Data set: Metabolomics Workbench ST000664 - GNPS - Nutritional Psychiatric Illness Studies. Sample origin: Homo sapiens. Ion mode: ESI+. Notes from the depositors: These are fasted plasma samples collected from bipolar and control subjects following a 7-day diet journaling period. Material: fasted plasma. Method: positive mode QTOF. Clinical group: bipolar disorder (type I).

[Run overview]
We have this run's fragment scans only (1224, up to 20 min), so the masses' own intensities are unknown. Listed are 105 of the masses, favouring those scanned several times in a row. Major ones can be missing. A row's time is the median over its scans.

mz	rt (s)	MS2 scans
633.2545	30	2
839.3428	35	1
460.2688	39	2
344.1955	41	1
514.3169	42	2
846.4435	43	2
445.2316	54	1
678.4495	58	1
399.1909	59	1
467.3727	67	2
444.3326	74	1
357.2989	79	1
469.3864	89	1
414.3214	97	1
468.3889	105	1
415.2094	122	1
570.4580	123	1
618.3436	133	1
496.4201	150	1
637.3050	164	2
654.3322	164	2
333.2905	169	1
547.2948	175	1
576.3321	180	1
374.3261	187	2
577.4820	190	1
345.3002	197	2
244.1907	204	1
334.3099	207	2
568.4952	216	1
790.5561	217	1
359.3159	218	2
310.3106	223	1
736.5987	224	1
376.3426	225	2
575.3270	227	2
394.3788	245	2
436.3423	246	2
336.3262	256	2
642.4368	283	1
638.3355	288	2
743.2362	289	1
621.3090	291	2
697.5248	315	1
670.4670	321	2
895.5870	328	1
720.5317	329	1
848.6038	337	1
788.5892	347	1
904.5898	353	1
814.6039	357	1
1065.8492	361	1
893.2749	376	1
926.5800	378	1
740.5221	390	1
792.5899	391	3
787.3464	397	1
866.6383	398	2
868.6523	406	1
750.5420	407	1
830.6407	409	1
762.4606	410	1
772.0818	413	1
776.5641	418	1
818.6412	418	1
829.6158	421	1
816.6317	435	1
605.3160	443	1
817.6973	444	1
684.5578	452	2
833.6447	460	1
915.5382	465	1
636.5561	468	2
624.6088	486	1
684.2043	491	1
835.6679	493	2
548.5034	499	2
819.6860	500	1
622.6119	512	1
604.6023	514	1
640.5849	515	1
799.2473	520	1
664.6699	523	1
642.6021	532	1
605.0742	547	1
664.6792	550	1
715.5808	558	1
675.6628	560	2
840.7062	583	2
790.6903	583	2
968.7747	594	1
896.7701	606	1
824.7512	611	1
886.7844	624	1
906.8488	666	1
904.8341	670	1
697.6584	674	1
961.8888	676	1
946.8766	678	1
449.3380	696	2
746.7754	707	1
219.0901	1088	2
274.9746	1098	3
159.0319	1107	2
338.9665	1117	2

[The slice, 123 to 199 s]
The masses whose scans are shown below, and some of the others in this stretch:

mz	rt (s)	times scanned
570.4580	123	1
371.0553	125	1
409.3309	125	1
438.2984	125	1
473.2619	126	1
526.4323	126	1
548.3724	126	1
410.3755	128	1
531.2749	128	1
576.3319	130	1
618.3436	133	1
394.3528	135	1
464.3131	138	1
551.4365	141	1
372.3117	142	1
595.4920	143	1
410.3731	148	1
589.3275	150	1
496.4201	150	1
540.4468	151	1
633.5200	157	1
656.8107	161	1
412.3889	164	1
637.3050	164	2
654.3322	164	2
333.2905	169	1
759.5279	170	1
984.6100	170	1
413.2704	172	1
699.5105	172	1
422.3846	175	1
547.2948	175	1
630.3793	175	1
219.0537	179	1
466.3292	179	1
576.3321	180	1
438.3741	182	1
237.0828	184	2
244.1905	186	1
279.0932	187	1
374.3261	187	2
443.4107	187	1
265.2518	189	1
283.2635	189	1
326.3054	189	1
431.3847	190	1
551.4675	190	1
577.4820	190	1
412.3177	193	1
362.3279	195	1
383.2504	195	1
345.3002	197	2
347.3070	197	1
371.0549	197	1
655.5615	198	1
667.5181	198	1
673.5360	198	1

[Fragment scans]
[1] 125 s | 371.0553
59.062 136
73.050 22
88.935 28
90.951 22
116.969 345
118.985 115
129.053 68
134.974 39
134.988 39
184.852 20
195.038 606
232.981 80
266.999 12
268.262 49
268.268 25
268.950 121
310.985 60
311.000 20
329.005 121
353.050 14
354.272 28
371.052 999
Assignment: Likely metal adduct ion. Estimated probability 0.78.

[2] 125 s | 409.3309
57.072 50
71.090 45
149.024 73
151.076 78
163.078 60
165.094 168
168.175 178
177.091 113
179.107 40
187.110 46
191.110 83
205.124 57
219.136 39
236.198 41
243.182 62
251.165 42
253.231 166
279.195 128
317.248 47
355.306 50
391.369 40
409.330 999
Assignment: Tentative composition C25H45O4+. This scan alone may not settle the call.

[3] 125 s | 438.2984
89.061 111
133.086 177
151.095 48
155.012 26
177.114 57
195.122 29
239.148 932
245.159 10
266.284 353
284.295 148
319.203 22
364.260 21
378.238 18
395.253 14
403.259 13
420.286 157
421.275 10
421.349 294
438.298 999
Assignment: Ion formula C21H45NO6P+; adduct and structure open. This scan alone may not settle the call.

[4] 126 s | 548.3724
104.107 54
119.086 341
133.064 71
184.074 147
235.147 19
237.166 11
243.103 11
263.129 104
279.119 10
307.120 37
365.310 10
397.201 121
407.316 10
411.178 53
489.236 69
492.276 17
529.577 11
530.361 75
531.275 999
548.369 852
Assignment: Ion formula C28H55NO7P+; adduct and structure open.

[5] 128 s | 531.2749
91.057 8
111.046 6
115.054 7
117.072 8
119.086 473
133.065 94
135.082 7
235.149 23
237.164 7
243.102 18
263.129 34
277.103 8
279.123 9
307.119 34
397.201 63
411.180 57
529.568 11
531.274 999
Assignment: Candidate ion formulas, none certain: C33H39O6+, score 0.57. If C33H39O6+: fragments: 411.180 C24H27O6+, 397.201 C24H29O5+, 307.119 C16H19O6+, 263.129 C15H19O4+, 235.149 C18H19+, 133.065 C9H9O+, 119.086 C9H11+.

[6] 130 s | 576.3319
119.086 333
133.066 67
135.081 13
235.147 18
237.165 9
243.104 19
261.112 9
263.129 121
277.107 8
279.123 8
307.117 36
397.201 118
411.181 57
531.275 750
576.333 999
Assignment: Candidate ion formulas, none certain: C35H46NO6+, score 0.30; C28H51NO9P+, score 0.08. Neutral losses: C2H7N to 531.275. Fragments with one fitting formula: 119.086 C9H11+.

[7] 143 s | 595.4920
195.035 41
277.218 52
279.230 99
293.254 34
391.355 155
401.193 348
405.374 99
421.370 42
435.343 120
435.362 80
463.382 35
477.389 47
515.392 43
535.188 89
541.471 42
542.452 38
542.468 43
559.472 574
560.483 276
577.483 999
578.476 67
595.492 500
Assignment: C36H67O6+; most likely C36H66O6 as [M+H]+. No structure assigned. Estimated probability 0.91.
Possible structures for C36H66O6 [M+H]+ (probability):
  0.04 CCCCCCC(O)CC=CCCCCCCC(C(=O)O)C(=CCCCCCCCCO)CCCCCCCC(=O)O
  0.04 CCCCCCC(O)CC=CCCCCCCC(C(=O)O)C(=CCC(O)CCCCCC)CCCCCCCC(=O)O
  0.92 other
Peak formulas, by exact mass:
  277.218 C18H29O2+
  405.374 C27H49O2+
  421.370 C27H49O3+
  559.472 C36H63O4+ loss of 2 H2O
  560.483 C36H64O4+•
  577.483 C36H65O5+ loss of H2O
  595.492 C36H67O6+ (precursor)

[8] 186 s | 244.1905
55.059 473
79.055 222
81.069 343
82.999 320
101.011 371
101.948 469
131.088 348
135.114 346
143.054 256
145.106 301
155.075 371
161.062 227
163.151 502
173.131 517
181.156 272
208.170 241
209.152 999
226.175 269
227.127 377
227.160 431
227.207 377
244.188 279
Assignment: C13H26NO3+; most likely C13H25NO3 as [M+H]+. No structure assigned. Much of the strong signal is not assigned to this ion.

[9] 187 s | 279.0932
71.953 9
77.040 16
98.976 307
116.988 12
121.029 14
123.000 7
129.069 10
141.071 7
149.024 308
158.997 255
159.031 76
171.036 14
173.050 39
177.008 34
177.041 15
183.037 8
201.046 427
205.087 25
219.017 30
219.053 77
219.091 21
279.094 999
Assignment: Triphenylphosphine oxide, O=P(c1ccccc1)(c1ccccc1)c1ccccc1 or a close isomer (C18H15OP, [M+H]+).

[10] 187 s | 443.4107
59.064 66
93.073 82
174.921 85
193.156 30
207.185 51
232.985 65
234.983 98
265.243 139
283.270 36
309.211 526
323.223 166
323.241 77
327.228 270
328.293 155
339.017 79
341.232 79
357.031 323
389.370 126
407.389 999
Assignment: Ion formula C27H55O4+; adduct and structure open. This scan alone may not settle the call.

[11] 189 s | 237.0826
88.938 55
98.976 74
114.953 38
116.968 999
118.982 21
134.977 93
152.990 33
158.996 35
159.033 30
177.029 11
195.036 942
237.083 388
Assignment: Likely inorganic or metal-containing ion. Estimated probability 0.93.

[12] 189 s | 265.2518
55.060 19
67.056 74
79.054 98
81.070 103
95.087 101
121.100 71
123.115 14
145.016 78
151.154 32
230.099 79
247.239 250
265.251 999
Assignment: Fragments with one fitting formula: 81.070 C6H9+, 79.054 C6H7+.

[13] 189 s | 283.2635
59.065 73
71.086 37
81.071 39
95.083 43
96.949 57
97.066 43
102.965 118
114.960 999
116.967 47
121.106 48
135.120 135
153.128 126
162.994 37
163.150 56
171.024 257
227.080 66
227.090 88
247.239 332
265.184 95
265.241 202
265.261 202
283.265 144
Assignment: Ion formula C18H35O2+; adduct and structure open. Much of the strong signal is not assigned to this ion.

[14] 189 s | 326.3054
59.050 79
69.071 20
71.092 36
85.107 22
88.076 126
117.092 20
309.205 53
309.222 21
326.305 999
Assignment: Ion formula C20H40NO2+; adduct and structure open. Estimated probability 0.99.
Possible structures for C20H39NO2 [M+H]+ (probability):
  0.30 1-morpholin-4-ylhexadecan-1-one, CCCCCCCCCCCCCCCC(=O)N1CCOCC1
  0.70 other
Peak formulas, by exact mass:
  59.050 C3H7O+
  69.071 C5H9+
  88.076 C4H10NO+
  326.305 C20H40NO2+ (precursor)

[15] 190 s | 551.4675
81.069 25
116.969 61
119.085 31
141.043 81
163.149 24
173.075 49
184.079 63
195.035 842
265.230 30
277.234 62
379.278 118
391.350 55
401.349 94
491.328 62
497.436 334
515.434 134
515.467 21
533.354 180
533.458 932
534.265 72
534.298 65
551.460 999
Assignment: Neutral losses: H2O to 533.458, 3 H2O to 497.436.

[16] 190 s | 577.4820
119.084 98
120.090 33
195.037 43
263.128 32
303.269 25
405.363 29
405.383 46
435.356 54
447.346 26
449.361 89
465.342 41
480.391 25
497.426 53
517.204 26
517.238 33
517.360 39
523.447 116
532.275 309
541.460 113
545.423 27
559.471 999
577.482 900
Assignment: C36H65O5+; most likely C36H64O5 as [M+H]+. No structure assigned. This scan alone may not settle the call. Estimated probability 0.71.
Peak formulas, by exact mass:
  541.460 C36H61O3+ loss of 2 H2O
  559.471 C36H63O4+ loss of H2O
  577.482 C36H65O5+ (precursor)

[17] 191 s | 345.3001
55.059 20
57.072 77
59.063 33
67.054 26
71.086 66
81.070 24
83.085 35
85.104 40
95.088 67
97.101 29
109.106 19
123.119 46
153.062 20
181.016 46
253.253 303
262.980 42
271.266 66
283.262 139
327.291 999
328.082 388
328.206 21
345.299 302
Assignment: Probably MG 17:0, C20H40O4, as [M+H]+. This scan alone may not settle the call. Estimated probability 0.71.
Peak formulas, by exact mass:
  71.086 C5H11+
  253.253 C17H33O+ loss of C3H8O3
  283.262 C18H35O2+ loss of C2H6O2
  327.291 C20H39O3+ loss of H2O
  345.299 C20H41O4+ (precursor)

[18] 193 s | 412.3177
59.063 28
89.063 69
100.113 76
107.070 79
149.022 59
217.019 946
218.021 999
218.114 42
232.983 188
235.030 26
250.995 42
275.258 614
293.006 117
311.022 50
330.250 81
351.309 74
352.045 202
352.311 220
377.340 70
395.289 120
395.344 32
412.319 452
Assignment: Fragments with one fitting formula: 107.070 C4H11O3+, 100.113 C6H14N+.

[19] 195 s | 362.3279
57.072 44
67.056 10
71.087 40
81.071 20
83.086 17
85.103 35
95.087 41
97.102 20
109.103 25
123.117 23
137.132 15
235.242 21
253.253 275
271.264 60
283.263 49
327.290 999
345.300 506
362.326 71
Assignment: Appears at about the same time as scan 17, and together they fit one molecule, C20H40O4, as [M+H]+ there and [M+NH4]+ here. Probably MG 17:0, C20H40O4, as [M+NH4]+. Estimated probability 0.83.
Peak formulas, by exact mass:
  95.087 C7H11+
  253.253 C17H33O+
  271.264 C17H35O2+ loss of C3H9NO2
  283.263 C18H35O2+
  327.290 C20H39O3+ loss of H2O + NH3
  345.300 C20H41O4+ loss of NH3
  362.326 C20H44NO4+ (precursor)

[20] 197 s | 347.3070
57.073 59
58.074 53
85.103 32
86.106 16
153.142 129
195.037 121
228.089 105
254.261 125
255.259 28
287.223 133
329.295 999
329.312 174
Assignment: Candidate ion formulas, none certain: C22H39N2O+, score 0.51. The first would be C22H38N2O as [M+H]+.

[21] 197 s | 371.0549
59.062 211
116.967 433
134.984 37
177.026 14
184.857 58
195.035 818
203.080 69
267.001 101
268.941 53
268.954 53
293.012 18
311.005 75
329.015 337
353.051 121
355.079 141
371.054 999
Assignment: Likely metal adduct ion. This scan alone may not settle the call. Estimated probability 0.71.

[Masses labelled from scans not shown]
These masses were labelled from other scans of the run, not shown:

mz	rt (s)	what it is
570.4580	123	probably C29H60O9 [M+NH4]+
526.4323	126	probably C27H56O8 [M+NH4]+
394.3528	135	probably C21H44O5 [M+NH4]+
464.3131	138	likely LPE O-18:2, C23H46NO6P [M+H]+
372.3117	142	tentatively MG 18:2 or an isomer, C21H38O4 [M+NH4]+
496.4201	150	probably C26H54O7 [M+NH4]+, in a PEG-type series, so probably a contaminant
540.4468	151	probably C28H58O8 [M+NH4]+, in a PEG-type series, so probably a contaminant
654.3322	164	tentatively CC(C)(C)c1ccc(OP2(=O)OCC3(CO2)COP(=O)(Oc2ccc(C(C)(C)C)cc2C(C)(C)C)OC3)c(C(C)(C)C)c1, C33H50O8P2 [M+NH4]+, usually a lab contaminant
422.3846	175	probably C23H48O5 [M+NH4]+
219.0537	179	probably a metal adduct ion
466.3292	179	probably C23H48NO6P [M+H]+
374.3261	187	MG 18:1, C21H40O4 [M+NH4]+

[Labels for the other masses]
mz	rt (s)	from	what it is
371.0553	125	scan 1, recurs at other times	probably a metal adduct ion (perhaps background, or a peak's tail)
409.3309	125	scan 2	tentatively C25H45O4+
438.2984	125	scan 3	probably C21H45NO6P+
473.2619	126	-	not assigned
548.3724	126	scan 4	probably C28H55NO7P+
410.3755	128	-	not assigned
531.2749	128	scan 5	not assigned
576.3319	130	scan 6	not assigned
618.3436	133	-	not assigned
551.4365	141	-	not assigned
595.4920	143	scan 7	probably C36H66O6 [M+H]+
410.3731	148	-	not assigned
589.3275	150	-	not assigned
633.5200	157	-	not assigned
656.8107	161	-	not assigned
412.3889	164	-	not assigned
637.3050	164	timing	probably [M+H]+ of the molecule that gives 654.3322 (C33H50O8P2), usually a lab contaminant
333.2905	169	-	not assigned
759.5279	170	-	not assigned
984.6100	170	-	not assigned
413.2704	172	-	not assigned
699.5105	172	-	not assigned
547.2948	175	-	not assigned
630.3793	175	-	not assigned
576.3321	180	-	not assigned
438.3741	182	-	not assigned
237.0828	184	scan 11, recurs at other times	probably an inorganic or metal-containing ion (perhaps background, or a peak's tail)
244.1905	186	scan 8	probably C13H25NO3 [M+H]+ (the spectrum may be mixed)
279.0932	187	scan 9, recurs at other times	likely Triphenylphosphine oxide or an isomer, C18H15OP [M+H]+, usually a lab contaminant (perhaps background, or a peak's tail)
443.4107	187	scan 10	probably C27H55O4+
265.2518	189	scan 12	not assigned
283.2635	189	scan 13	probably C18H35O2+ (the spectrum may be mixed)
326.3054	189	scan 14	C20H40NO2+
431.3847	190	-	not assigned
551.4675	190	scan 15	not assigned
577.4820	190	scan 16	probably C36H64O5 [M+H]+
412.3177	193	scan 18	not assigned
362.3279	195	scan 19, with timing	probably [M+NH4]+ of the molecule that gives 345.3002 (likely MG 17:0)
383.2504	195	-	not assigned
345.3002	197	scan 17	likely MG 17:0, C20H40O4 [M+H]+
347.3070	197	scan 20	not assigned
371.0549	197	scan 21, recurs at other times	probably a metal adduct ion (perhaps background, or a peak's tail)
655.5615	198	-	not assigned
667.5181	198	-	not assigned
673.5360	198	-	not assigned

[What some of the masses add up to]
- At 164 s, 2 masses probably come from one molecule, tentatively CC(C)(C)c1ccc(OP2(=O)OCC3(CO2)COP(=O)(Oc2ccc(C(C)(C)C)cc2C(C)(C)C)OC3)c(C(C)(C)C)c1 (C33H50O8P2), usually a lab contaminant: 654.3322 [M+NH4]+ and 637.3050 [M+H]+.
- At 197 s, 2 masses probably come from one molecule, likely MG 17:0 (C20H40O4): 345.3002 [M+H]+ and 362.3279 [M+NH4]+.